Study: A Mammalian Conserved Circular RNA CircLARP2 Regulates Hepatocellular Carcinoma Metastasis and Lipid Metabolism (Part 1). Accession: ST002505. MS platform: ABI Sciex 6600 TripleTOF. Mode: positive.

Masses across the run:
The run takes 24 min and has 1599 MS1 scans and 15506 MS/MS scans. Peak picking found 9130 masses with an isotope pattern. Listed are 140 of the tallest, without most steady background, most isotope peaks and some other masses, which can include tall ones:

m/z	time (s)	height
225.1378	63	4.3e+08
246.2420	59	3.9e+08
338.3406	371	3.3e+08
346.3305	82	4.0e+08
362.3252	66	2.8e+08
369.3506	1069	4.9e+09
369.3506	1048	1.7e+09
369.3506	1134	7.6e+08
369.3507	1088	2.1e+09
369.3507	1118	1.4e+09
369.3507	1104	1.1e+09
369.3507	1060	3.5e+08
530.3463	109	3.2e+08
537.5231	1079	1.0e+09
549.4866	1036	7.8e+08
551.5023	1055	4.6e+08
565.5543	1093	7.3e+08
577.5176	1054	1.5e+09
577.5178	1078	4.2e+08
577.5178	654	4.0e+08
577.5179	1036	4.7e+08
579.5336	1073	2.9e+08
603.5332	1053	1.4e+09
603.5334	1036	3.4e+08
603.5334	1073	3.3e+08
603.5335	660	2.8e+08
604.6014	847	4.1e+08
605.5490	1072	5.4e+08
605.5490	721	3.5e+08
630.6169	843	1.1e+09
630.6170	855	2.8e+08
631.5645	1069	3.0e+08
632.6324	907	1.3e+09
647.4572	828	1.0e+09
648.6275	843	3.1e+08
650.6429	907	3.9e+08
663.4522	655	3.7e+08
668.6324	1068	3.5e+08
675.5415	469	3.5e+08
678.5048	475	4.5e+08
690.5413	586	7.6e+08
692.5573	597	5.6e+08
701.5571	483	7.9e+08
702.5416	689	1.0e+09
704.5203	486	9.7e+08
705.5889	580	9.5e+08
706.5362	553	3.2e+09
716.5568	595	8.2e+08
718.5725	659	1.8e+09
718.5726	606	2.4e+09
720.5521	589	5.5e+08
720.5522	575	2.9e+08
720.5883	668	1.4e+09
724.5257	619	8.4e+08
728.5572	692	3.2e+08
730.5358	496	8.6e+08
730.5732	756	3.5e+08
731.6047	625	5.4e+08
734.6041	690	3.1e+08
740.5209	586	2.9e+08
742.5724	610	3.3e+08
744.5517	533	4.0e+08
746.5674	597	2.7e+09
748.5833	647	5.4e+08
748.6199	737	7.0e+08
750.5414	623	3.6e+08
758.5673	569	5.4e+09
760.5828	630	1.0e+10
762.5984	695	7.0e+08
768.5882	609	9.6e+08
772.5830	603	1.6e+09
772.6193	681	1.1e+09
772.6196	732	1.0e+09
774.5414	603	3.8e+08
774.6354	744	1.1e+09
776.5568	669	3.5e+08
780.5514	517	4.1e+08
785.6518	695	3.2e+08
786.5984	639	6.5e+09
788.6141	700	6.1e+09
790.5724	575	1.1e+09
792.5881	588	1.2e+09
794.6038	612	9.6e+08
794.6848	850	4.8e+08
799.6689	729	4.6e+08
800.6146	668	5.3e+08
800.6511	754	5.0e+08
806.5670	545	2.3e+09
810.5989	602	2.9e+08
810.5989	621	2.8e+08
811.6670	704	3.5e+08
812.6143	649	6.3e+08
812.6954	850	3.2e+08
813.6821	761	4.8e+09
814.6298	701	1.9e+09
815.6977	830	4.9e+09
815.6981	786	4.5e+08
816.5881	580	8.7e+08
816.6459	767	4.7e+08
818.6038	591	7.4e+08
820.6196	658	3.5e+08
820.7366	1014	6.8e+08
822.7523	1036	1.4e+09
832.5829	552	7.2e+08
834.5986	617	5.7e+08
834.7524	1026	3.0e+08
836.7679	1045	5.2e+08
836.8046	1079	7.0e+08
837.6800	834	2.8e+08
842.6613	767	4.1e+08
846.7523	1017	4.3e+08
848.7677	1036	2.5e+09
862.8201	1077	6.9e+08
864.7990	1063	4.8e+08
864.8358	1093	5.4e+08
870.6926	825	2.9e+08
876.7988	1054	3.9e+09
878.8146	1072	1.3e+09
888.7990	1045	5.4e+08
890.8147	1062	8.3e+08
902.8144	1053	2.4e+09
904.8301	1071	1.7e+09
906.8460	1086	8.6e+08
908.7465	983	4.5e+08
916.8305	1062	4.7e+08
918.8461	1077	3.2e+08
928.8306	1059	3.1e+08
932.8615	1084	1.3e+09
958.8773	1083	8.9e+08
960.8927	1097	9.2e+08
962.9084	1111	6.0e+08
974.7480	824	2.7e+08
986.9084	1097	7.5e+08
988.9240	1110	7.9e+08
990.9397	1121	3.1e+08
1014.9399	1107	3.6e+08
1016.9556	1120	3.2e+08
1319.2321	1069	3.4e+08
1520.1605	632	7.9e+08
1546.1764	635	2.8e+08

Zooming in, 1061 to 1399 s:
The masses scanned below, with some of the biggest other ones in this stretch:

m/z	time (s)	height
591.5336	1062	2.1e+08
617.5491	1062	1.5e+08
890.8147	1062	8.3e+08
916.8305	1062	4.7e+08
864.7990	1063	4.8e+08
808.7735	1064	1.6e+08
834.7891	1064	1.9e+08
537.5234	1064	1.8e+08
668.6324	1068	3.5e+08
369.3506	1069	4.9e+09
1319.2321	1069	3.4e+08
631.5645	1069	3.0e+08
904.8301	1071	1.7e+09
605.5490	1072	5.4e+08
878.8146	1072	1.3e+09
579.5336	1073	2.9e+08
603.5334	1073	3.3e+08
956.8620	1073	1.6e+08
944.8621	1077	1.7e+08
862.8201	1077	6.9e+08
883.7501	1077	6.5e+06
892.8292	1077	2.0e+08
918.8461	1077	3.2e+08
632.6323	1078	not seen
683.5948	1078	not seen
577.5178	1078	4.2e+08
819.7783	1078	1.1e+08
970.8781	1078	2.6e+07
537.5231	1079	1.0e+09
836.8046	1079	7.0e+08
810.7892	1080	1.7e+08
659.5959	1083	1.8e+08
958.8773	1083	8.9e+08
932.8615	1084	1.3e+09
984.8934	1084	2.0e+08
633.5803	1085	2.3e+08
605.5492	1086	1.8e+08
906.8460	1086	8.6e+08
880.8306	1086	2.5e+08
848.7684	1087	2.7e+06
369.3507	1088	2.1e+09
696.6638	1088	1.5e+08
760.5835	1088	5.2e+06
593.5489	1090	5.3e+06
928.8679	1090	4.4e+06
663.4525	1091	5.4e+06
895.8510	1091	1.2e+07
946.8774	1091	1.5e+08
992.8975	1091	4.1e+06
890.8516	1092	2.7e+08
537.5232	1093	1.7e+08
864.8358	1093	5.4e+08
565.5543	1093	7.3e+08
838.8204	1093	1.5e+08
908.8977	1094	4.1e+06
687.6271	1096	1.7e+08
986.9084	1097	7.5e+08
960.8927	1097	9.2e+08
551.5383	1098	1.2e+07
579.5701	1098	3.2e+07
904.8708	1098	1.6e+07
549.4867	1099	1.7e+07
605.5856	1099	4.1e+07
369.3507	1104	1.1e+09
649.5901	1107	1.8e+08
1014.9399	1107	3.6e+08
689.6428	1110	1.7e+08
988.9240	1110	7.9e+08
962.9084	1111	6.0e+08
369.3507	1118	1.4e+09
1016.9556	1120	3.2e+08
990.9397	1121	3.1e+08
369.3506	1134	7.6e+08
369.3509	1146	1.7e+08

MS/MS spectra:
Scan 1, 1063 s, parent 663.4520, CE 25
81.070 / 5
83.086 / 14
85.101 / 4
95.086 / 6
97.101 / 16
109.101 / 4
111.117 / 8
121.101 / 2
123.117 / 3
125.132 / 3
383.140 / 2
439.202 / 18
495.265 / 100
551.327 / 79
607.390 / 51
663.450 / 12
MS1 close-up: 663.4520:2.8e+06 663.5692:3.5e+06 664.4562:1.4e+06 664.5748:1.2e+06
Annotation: Formula C42H63O4P, ion [M+H]+. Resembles Tris(2,4-di-tert-butylphenyl)phosphate (CC(C)(C)c1ccc(OP(=O)(Oc2ccc(C(C)(C)C)cc2C(C)(C)C)Oc2ccc(C(C)(C)C)cc2C(C)(C)C)c(C(C)(C)C)c1) but not peak for peak; possibly an isomer. Belongs to Organic acids and derivatives / Organic phosphoric acids and derivatives.
Peak assignments: 383.140 = C22H24O4P+; 439.202 = C26H32O4P+; 495.265 = C30H40O4P+; 551.327 = C34H48O4P+; 607.390 = C38H56O4P+ (C4H8 lost); 663.450 = C42H64O4P+ (precursor)

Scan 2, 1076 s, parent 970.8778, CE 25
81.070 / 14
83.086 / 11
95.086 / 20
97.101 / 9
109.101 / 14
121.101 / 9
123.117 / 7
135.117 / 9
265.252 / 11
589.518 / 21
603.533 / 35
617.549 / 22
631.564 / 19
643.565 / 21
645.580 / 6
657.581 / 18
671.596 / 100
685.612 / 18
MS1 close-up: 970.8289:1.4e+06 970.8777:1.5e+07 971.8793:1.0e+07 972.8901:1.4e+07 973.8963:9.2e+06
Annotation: Lipid: TG 59:4 (C62H112O6, [M+NH4]+).
Peak assignments: 81.070 = C6H9+; 83.086 = C6H11+; 95.086 = C7H11+; 97.101 = C7H13+; 109.101 = C8H13+; 121.101 = C9H13+; 123.117 = C9H15+; 135.117 = C10H15+; 265.252 = C18H33O+; 589.518 = C38H69O4+; 603.533 = C39H71O4+; 617.549 = C40H73O4+; 643.565 = C42H75O4+; 657.581 = C43H77O4+; 671.596 = C44H79O4+; 685.612 = C45H81O4+

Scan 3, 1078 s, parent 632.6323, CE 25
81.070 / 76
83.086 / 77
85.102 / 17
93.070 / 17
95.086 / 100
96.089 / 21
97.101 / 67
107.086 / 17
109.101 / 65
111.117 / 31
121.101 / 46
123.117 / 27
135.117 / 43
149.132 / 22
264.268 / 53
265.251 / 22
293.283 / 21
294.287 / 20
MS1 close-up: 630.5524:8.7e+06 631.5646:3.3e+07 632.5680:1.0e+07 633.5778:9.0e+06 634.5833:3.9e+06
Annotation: Level 3: Cer 18:1;O2/24:0 | C42H83NO3 | [M+H-H2O]+.
Peak assignments: 81.070 = C6H9+; 83.086 = C6H11+; 85.102 = C6H13+; 93.070 = C7H9+; 95.086 = C7H11+; 97.101 = C7H13+; 107.086 = C8H11+; 109.101 = C8H13+; 111.117 = C8H15+; 121.101 = C9H13+; 123.117 = C9H15+; 135.117 = C10H15+; 149.132 = C11H17+; 264.268 = C18H34N+; 293.283 = C20H37O+

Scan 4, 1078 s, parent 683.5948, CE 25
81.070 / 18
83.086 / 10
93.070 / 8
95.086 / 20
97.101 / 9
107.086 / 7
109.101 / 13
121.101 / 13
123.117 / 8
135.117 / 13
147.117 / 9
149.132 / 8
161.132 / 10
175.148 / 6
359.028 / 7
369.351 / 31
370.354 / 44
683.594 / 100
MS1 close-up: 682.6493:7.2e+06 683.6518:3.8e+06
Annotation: Ion formula probably C45H79O4+. Estimated probability 0.80.
Peak assignments: 81.070 = C6H9+; 83.086 = C6H11+; 93.070 = C7H9+; 95.086 = C7H11+; 97.101 = C7H13+; 107.086 = C8H11+; 109.101 = C8H13+; 121.101 = C9H13+; 123.117 = C9H15+; 135.117 = C10H15+; 147.117 = C11H15+; 149.132 = C11H17+; 161.132 = C12H17+; 175.148 = C13H19+; 369.351 = C27H45+; 683.594 = C45H79O4+ (precursor)

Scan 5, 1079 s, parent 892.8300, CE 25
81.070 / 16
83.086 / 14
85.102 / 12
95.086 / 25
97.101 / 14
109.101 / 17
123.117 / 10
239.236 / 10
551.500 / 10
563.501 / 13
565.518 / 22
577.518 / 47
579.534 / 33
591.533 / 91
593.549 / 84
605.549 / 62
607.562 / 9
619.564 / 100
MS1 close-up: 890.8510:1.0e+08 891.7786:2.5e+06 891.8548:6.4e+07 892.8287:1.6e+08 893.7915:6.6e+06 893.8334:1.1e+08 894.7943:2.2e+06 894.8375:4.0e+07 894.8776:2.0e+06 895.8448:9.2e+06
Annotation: Lipid: TG 53:1 (C56H106O6, [M+NH4]+). Only the total of carbons and double bonds is known.
Peak assignments: 81.070 = C6H9+; 83.086 = C6H11+; 85.102 = C6H13+; 95.086 = C7H11+; 97.101 = C7H13+; 109.101 = C8H13+; 123.117 = C9H15+; 239.236 = C16H31O+; 565.518 = C36H69O4+; 577.518 = C37H69O4+; 579.534 = C37H71O4+; 591.533 = C38H71O4+; 605.549 = C39H73O4+; 619.564 = C40H75O4+

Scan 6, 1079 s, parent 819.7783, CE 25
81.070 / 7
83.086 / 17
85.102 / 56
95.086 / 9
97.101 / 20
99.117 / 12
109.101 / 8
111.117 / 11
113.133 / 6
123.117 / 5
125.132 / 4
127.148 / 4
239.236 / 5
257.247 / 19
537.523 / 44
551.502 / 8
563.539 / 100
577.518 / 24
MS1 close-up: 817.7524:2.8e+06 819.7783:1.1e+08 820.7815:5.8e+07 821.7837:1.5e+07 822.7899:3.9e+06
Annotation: Likely formula C53H102O5 ([M+H]+, ion C53H103O5+). Estimated probability 0.99. Likely class: Glycerolipids.
Peak assignments: 81.070 = C6H9+; 83.086 = C6H11+; 85.102 = C6H13+; 95.086 = C7H11+; 97.101 = C7H13+; 99.117 = C7H15+; 109.101 = C8H13+; 111.117 = C8H15+; 113.133 = C8H17+; 123.117 = C9H15+; 125.132 = C9H17+; 127.148 = C9H19+; 257.247 = C16H33O2+; 537.523 = C35H69O3+; 551.502 = C35H67O4+; 563.539 = C37H71O3+; 577.518 = C37H69O4+

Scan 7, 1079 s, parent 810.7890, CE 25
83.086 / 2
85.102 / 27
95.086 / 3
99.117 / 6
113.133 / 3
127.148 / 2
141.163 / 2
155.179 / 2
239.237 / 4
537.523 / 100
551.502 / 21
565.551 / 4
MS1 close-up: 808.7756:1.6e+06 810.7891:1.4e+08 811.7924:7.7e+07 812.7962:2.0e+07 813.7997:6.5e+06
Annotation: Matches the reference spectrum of TG O-48:0: C51H100O5, ion [M+NH4]+. Belongs to ether triacylglycerol.
Peak assignments: 83.086 = C6H11+; 85.102 = C6H13+; 95.086 = C7H11+; 99.117 = C7H15+; 113.133 = C8H17+; 127.148 = C9H19+; 141.163 = C10H21+; 155.179 = C11H23+; 239.237 = C16H31O+; 537.523 = C35H69O3+

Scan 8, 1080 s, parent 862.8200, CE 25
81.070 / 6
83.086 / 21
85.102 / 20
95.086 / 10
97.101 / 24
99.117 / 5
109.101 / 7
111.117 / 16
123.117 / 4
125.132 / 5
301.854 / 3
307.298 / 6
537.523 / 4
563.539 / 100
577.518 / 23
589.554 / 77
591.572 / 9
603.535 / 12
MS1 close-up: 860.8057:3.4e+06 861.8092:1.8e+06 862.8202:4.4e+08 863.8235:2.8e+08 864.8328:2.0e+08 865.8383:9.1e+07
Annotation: Likely formula C55H104O5 ([M+NH4]+, ion C55H108NO5+). Estimated probability 0.99. Likely class: Glycerolipids.
Peak assignments: 81.070 = C6H9+; 83.086 = C6H11+; 85.102 = C6H13+; 95.086 = C7H11+; 97.101 = C7H13+; 99.117 = C7H15+; 109.101 = C8H13+; 111.117 = C8H15+; 125.132 = C9H17+; 563.539 = C37H71O3+; 589.554 = C39H73O3+; 591.572 = C39H75O3+

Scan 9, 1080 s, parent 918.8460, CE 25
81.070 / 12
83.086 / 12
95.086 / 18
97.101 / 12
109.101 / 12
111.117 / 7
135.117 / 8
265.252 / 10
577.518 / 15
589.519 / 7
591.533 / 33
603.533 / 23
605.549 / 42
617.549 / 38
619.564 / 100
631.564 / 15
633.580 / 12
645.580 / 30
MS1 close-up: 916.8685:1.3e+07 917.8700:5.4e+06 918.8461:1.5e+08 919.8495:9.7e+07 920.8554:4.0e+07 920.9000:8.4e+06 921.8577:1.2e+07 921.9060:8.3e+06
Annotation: [M+NH4]+ of TG 55:2, C58H108O6 (rule-based lipid annotation).
Peak assignments: 81.070 = C6H9+; 83.086 = C6H11+; 95.086 = C7H11+; 97.101 = C7H13+; 109.101 = C8H13+; 111.117 = C8H15+; 135.117 = C10H15+; 265.252 = C18H33O+; 577.518 = C37H69O4+; 589.519 = C38H69O4+; 591.533 = C38H71O4+; 605.549 = C39H73O4+; 617.549 = C40H73O4+; 619.564 = C40H75O4+; 633.580 = C41H77O4+; 645.580 = C42H77O4+

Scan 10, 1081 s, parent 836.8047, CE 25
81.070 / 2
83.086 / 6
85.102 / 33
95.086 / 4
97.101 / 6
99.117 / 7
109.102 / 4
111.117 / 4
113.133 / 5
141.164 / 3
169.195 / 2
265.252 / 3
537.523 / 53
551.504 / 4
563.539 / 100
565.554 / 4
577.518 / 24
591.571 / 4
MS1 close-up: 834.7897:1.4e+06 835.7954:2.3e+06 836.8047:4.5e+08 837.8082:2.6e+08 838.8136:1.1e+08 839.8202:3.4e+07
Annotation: Appears at about the same time as scan 6, and the two masses fit one molecule, C53H102O5, as [M+H]+ there and [M+NH4]+ here. That would make the ion C53H106NO5+.
Peak assignments: 83.086 = C6H11+; 85.102 = C6H13+; 97.101 = C7H13+; 99.117 = C7H15+; 111.117 = C8H15+; 113.133 = C8H17+; 537.523 = C35H69O3+; 563.539 = C37H71O3+

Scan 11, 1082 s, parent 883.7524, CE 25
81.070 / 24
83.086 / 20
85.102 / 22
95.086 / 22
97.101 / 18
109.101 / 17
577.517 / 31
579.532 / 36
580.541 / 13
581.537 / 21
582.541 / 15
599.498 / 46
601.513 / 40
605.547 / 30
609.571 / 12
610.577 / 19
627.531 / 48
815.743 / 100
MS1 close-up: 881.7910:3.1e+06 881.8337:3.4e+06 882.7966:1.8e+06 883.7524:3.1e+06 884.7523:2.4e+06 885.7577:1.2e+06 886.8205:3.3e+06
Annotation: Comes out with scan 8, and together they fit one molecule, C55H104O5, as [M+NH4]+ there and [M+K]+ here. So this ion is probably C55H104KO5+.

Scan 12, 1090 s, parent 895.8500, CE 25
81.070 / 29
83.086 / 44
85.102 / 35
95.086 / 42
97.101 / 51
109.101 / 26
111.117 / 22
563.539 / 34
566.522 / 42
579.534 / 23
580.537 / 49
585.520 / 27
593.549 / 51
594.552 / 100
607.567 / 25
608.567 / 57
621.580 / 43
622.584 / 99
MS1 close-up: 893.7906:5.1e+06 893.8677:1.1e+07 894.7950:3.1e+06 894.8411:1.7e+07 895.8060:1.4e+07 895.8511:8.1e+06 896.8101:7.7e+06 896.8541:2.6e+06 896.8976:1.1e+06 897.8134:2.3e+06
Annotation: Ion formula C56H112NO6+; adduct and structure open. What was isolated is the M+1 isotope of that ion. The spectrum may be mixed.

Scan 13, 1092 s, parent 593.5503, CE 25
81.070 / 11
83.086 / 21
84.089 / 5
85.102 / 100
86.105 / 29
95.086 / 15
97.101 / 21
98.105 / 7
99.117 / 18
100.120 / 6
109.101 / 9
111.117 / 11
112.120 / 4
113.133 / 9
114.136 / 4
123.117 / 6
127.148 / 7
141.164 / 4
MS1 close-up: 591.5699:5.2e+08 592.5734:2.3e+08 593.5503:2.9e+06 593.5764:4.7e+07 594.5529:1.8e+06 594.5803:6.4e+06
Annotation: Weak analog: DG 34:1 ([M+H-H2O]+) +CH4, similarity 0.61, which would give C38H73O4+. Candidate ion formulas, none certain: C38H73O4+ 0.57. Assuming C38H73O4+: assigned ions: 141.164 C10H21+, 127.148 C9H19+, 123.117 C9H15+, 113.133 C8H17+, 111.117 C8H15+, 109.101 C8H13+, 99.117 C7H15+, 97.101 C7H13+, 95.086 C7H11+, 85.102 C6H13+, 83.086 C6H11+, 81.070 C6H9+. The spectrum may be mixed.

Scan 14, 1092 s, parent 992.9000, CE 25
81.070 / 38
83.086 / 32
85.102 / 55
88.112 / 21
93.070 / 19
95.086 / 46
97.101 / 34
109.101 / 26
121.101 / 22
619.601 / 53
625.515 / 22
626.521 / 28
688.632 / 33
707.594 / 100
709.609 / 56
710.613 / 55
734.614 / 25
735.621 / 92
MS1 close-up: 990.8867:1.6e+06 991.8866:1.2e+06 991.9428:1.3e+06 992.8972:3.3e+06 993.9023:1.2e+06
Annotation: Small ions: 121.101 C9H13+, 109.101 C8H13+, 97.101 C7H13+, 95.086 C7H11+, 93.070 C7H9+, 88.112 C5H14N+, 85.102 C6H13+, 83.086 C6H11+, 81.070 C6H9+.

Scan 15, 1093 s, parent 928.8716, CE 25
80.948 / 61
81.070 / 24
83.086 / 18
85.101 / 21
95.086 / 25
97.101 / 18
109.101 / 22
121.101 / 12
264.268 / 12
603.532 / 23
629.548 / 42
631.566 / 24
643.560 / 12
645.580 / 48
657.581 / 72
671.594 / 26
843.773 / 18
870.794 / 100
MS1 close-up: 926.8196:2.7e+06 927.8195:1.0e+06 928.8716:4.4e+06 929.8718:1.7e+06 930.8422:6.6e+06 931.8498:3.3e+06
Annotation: Small ions: 121.101 C9H13+, 109.101 C8H13+, 97.101 C7H13+, 95.086 C7H11+, 85.101 C6H13+, 83.086 C6H11+, 81.070 C6H9+.

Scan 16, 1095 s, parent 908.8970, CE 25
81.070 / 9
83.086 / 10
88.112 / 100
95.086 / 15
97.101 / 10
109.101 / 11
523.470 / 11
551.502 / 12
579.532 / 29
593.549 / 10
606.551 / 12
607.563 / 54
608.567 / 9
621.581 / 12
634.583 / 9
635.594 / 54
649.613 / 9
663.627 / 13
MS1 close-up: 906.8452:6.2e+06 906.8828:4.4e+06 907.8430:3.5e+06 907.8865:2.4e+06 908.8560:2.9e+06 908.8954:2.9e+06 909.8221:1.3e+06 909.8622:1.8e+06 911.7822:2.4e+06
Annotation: Small ions: 109.101 C8H13+, 97.101 C7H13+, 95.086 C7H11+, 88.112 C5H14N+, 83.086 C6H11+, 81.070 C6H9+.

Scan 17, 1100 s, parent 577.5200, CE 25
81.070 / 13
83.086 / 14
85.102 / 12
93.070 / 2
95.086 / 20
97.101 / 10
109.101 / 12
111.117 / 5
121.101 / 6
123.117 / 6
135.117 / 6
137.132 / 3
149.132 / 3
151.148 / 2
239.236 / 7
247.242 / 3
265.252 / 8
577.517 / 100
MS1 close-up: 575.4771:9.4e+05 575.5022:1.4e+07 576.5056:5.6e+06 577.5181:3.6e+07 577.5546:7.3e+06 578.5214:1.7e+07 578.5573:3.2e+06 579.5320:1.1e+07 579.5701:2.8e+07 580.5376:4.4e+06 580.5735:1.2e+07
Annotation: This mass peaks at the same time as that of scan 9, which has this ion among its fragments, so it may be a piece broken off in the ion source. Going by this scan only: Ion formula C37H69O4+; adduct and structure open. Estimated probability 1.00. Likely class: Glycerolipids.
Peak assignments: 81.070 = C6H9+; 83.086 = C6H11+; 85.102 = C6H13+; 93.070 = C7H9+; 95.086 = C7H11+; 97.101 = C7H13+; 109.101 = C8H13+; 111.117 = C8H15+; 121.101 = C9H13+; 123.117 = C9H15+; 135.117 = C10H15+; 137.132 = C10H17+; 149.132 = C11H17+; 151.148 = C11H19+; 239.236 = C16H31O+; 247.242 = C18H31+; 265.252 = C18H33O+; 577.517 = C37H69O4+ (precursor)

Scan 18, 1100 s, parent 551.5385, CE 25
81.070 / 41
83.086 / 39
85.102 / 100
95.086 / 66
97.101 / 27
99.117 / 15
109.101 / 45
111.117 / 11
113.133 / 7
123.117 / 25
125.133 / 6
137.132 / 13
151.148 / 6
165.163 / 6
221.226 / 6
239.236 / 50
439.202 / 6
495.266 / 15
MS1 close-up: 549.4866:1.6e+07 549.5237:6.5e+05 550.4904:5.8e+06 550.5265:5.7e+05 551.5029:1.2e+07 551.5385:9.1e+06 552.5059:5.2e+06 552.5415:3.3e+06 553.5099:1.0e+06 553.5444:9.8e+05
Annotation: Ion formula C36H71O3+; adduct and structure open. Estimated probability 0.97.
Peak assignments: 81.070 = C6H9+; 83.086 = C6H11+; 85.102 = C6H13+; 95.086 = C7H11+; 97.101 = C7H13+; 99.117 = C7H15+; 109.101 = C8H13+; 111.117 = C8H15+; 113.133 = C8H17+; 123.117 = C9H15+; 125.133 = C9H17+; 137.132 = C10H17+; 151.148 = C11H19+; 165.163 = C12H21+; 221.226 = C16H29+; 239.236 = C16H31O+

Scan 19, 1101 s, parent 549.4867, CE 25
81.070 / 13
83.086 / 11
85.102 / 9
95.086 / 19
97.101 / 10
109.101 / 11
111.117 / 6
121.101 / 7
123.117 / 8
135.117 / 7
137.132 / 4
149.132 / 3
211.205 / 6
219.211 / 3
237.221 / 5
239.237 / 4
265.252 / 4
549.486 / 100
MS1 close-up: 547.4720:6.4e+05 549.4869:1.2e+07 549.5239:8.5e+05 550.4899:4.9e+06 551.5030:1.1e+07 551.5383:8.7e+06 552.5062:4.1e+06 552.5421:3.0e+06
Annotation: Ion formula C35H65O4+; adduct and structure open. Estimated probability 1.00. Likely class: Glycerolipids.
Peak assignments: 81.070 = C6H9+; 83.086 = C6H11+; 85.102 = C6H13+; 95.086 = C7H11+; 97.101 = C7H13+; 109.101 = C8H13+; 111.117 = C8H15+; 121.101 = C9H13+; 123.117 = C9H15+; 135.117 = C10H15+; 137.132 = C10H17+; 149.132 = C11H17+; 211.205 = C14H27O+; 219.211 = C16H27+; 237.221 = C16H29O+; 239.237 = C16H31O+; 265.252 = C18H33O+; 549.486 = C35H65O4+ (precursor)

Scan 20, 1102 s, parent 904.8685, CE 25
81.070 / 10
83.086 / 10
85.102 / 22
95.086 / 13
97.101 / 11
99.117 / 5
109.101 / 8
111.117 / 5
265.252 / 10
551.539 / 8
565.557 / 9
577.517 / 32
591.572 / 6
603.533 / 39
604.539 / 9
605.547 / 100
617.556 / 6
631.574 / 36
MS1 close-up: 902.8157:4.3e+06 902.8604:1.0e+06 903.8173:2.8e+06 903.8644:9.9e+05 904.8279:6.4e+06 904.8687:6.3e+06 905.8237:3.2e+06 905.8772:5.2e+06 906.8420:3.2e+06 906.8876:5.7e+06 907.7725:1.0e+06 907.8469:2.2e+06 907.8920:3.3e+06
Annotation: Ion formula probably C58H114NO5+. Another ion of the same compound would help confirm this. The spectrum may be mixed.

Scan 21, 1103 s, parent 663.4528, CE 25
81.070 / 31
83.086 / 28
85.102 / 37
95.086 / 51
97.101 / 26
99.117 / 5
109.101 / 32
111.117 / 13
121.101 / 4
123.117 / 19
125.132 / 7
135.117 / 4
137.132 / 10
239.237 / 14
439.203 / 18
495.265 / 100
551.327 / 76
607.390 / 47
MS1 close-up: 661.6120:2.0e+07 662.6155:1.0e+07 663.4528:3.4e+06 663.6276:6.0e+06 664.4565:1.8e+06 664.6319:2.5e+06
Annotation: Ion formula probably C42H64O4P+. The call may need more than this one scan. Estimated probability 0.75. The spectrum may be mixed.
Peak assignments: 81.070 = C6H9+; 83.086 = C6H11+; 85.102 = C6H13+; 95.086 = C7H11+; 97.101 = C7H13+; 99.117 = C7H15+; 109.101 = C8H13+; 111.117 = C8H15+; 121.101 = C9H13+; 123.117 = C9H15+; 125.132 = C9H17+; 135.117 = C10H15+; 137.132 = C10H17+; 239.237 = C16H31O+; 439.203 = C26H32O4P+; 495.265 = C30H40O4P+; 551.327 = C34H48O4P+; 607.390 = C38H56O4P+ (C4H8 lost)
Candidates for C42H63O4P [M+H]+, with the chance of each: Tris(2,4-di-tert-butylphenyl)phosphate, CC(C)(C)c1ccc(OP(=O)(Oc2ccc(C(C)(C)C)cc2C(C)(C)C)Oc2ccc(C(C)(C)C)cc2C(C)(C)C)c(C(C)(C)C)c1, p=0.36; tris(3,5-ditert-butylphenyl) phosphate, CC(C)(C)c1cc(OP(=O)(Oc2cc(C(C)(C)C)cc(C(C)(C)C)c2)Oc2cc(C(C)(C)C)cc(C(C)(C)C)c2)cc(C(C)(C)C)c1, p=0.08; none of these, p=0.56

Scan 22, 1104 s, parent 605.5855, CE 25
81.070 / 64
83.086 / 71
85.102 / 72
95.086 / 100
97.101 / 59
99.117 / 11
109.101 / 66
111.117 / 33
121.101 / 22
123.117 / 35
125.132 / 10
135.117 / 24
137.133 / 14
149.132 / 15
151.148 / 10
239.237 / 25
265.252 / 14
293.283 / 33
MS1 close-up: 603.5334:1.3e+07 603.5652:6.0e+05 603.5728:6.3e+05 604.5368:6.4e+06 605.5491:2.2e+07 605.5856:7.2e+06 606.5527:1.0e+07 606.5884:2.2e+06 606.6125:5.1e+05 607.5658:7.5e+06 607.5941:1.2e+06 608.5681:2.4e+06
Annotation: Candidate ion formulas, none certain: C40H77O3+ 0.91. Top candidate: [M+H]+ of C40H76O3. Assuming C40H77O3+: peaks explained: 293.283 C20H37O+, 265.252 C18H33O+, 239.237 C16H31O+, 151.148 C11H19+, 149.132 C11H17+, 137.133 C10H17+, 135.117 C10H15+, 125.132 C9H17+, 123.117 C9H15+, 121.101 C9H13+, 111.117 C8H15+, 109.101 C8H13+, 99.117 C7H15+, 97.101 C7H13+, 95.086 C7H11+, 85.102 C6H13+, 83.086 C6H11+, 81.070 C6H9+. The spectrum may be mixed.

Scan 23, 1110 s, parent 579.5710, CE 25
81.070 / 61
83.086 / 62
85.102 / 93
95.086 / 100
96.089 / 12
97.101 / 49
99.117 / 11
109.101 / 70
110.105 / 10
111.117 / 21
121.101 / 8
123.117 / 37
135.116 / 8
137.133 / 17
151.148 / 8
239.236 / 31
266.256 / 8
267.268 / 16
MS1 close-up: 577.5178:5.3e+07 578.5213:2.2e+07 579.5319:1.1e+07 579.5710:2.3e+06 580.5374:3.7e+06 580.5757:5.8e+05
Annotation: Candidate ion formulas, none certain: C38H75O3+ 0.73. Top candidate: [M+H]+ of C38H74O3. Assuming C38H75O3+: peaks explained: 267.268 C18H35O+, 239.236 C16H31O+, 151.148 C11H19+, 137.133 C10H17+, 135.116 C10H15+, 123.117 C9H15+, 121.101 C9H13+, 111.117 C8H15+, 109.101 C8H13+, 99.117 C7H15+, 97.101 C7H13+, 95.086 C7H11+, 85.102 C6H13+, 83.086 C6H11+, 81.070 C6H9+. The spectrum may be mixed.

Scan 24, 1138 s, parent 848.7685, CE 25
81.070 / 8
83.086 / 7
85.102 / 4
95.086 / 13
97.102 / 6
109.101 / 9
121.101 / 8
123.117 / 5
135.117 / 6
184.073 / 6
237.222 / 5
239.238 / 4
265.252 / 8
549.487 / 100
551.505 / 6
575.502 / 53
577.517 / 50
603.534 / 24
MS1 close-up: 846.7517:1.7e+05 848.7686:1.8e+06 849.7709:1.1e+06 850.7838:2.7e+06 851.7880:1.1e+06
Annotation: Level 3: TG 50:2 | C53H98O6 | [M+NH4]+.
Peak assignments: 81.070 = C6H9+; 83.086 = C6H11+; 85.102 = C6H13+; 95.086 = C7H11+; 97.102 = C7H13+; 109.101 = C8H13+; 121.101 = C9H13+; 123.117 = C9H15+; 135.117 = C10H15+; 237.222 = C16H29O+; 265.252 = C18H33O+; 549.487 = C35H65O4+; 551.505 = C35H67O4+; 575.502 = C37H67O4+; 603.534 = C39H71O4+

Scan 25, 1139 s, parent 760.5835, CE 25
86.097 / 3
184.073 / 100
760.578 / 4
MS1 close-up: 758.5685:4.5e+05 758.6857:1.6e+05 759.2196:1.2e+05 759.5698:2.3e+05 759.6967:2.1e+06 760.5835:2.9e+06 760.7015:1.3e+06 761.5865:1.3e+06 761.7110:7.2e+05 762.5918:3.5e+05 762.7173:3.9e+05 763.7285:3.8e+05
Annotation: phosphatidylcholine; PC 34:1; C42H82NO8P; [M+H]+.
Peak assignments: 184.073 = C5H15NO4P+; 760.578 = C42H83NO8P+ (precursor)

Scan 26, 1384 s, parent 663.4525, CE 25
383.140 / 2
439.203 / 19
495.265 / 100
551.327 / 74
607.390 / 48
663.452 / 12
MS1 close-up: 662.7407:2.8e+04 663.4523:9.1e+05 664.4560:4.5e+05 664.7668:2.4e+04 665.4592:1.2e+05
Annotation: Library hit: Tris(2,4-di-tert-butylphenyl)phosphate; C42H63O4P; [M+H]+; CC(C)(C)c1ccc(OP(=O)(Oc2ccc(C(C)(C)C)cc2C(C)(C)C)Oc2ccc(C(C)(C)C)cc2C(C)(C)C)c(C(C)(C)C)c1. Compound class: Organic acids and derivatives / Organic phosphoric acids and derivatives.
Peak assignments: 383.140 = C22H24O4P+; 439.203 = C26H32O4P+; 495.265 = C30H40O4P+; 551.327 = C34H48O4P+; 607.390 = C38H56O4P+ (C4H8 lost); 663.452 = C42H64O4P+ (precursor)

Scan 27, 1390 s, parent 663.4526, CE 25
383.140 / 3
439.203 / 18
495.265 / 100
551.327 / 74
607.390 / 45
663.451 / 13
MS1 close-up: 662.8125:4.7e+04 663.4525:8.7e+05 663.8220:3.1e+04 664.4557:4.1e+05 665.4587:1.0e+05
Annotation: [M+H]+, C42H63O4P, CC(C)(C)c1ccc(OP(=O)(Oc2ccc(C(C)(C)C)cc2C(C)(C)C)Oc2ccc(C(C)(C)C)cc2C(C)(C)C)c(C(C)(C)C)c1, Tris(2,4-di-tert-butylphenyl)phosphate [level 2]. (Organic acids and derivatives / Organic phosphoric acids and derivatives).
Peak assignments: 383.140 = C22H24O4P+; 439.203 = C26H32O4P+; 495.265 = C30H40O4P+; 607.390 = C38H56O4P+ (C4H8 lost); 663.451 = C42H64O4P+ (precursor)

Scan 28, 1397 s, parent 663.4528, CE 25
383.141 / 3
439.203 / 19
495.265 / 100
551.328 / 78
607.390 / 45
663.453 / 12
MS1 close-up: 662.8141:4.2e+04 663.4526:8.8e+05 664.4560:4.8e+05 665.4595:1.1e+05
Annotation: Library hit: Tris(2,4-di-tert-butylphenyl)phosphate; C42H63O4P; [M+H]+; CC(C)(C)c1ccc(OP(=O)(Oc2ccc(C(C)(C)C)cc2C(C)(C)C)Oc2ccc(C(C)(C)C)cc2C(C)(C)C)c(C(C)(C)C)c1. Compound class: Organic acids and derivatives > Organic phosphoric acids and derivatives.
Peak assignments: 383.141 = C22H24O4P+; 439.203 = C26H32O4P+; 495.265 = C30H40O4P+; 551.328 = C34H48O4P+; 607.390 = C38H56O4P+ (C4H8 lost); 663.453 = C42H64O4P+ (precursor)

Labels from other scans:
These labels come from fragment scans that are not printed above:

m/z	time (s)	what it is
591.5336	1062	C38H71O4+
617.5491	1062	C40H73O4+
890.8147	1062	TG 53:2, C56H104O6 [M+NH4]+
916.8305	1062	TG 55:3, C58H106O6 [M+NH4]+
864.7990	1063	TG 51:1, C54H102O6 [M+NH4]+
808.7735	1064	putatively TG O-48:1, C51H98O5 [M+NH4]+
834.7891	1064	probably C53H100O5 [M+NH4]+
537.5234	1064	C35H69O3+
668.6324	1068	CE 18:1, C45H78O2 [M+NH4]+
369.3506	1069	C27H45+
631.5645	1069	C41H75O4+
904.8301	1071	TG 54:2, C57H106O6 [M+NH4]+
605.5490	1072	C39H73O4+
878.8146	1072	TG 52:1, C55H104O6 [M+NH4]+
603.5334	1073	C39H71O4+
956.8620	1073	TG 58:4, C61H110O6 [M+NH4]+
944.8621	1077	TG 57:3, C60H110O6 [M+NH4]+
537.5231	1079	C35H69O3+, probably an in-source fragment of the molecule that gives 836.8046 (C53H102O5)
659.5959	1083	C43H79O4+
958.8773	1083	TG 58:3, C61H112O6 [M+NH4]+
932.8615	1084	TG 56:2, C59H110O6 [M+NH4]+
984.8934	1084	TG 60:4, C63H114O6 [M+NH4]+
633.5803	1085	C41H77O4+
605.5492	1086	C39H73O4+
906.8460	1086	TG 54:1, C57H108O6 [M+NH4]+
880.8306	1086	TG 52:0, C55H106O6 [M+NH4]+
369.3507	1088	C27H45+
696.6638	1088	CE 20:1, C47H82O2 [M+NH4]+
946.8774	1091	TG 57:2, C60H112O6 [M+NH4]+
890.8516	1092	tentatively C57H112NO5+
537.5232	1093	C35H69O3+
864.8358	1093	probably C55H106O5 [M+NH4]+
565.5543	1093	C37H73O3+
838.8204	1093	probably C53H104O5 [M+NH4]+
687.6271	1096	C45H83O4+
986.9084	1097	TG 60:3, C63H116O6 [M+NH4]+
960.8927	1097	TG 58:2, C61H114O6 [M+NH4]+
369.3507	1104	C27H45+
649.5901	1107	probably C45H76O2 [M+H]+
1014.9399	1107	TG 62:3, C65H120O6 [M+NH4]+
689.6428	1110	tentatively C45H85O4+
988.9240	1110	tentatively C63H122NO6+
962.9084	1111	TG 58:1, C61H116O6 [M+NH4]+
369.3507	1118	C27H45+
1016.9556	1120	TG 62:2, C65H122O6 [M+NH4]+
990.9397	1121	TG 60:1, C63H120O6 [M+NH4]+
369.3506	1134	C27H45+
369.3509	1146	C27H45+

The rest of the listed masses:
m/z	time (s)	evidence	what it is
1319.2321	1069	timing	probably [2M+NH4]+ of the molecule that gives 668.6324 (CE 18:1)
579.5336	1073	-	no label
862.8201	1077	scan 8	probably C55H104O5 [M+NH4]+
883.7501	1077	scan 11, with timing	probably [M+K]+ of the molecule that gives 862.8201 (C55H104O5)
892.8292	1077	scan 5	TG 53:1, C56H106O6 [M+NH4]+
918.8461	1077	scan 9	TG 55:2, C58H108O6 [M+NH4]+
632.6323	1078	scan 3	Cer 18:1;O2/24:0, C42H83NO3 [M+H-H2O]+ (not in the survey scan, so doubtful)
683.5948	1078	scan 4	tentatively C45H79O4+ (not in the survey scan, so doubtful)
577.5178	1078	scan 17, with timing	C37H69O4+, probably an in-source fragment of the molecule that gives 918.8461 (TG 55:2)
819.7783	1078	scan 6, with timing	probably [M+H]+ of the molecule that gives 836.8046 (C53H102O5)
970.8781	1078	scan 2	TG 59:4, C62H112O6 [M+NH4]+
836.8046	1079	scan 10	probably C53H102O5 [M+NH4]+
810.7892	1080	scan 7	putatively TG O-48:0, C51H100O5 [M+NH4]+
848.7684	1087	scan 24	TG 50:2, C53H98O6 [M+NH4]+
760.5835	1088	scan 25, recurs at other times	PC 34:1, C42H82NO8P [M+H]+ (perhaps background, or a peak's tail)
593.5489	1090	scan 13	no label
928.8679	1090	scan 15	no label
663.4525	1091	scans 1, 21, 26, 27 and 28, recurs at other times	putatively Tris(2,4-di-tert-butylphenyl)phosphate, C42H63O4P [M+H]+, usually a lab contaminant (perhaps background, or a peak's tail)
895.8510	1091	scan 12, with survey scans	probably an isotope peak of 894.8438
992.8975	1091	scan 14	no label
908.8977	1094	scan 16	no label
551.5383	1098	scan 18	C36H71O3+
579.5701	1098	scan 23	no label
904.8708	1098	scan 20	tentatively C58H114NO5+ (the spectrum may be mixed)
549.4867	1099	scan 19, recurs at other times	C35H65O4+ (perhaps background, or a peak's tail)
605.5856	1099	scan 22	no label

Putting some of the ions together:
- At 1068 s, 2 masses probably come from one molecule, CE 18:1 (C45H78O2): 668.6324 [M+NH4]+ and 1319.2321 [2M+NH4]+.
- At 1077 s, 2 masses probably come from one molecule, TG 55:2 (C58H108O6): 918.8461 [M+NH4]+ and 577.5178 fragment.
- At 1077 s, 2 masses probably come from one molecule, C55H104O5: 862.8201 [M+NH4]+ and 883.7501 [M+K]+.
- At 1079 s, 3 masses probably come from one molecule, C53H102O5: 836.8046 [M+NH4]+, 819.7783 [M+H]+ and 537.5231 fragment.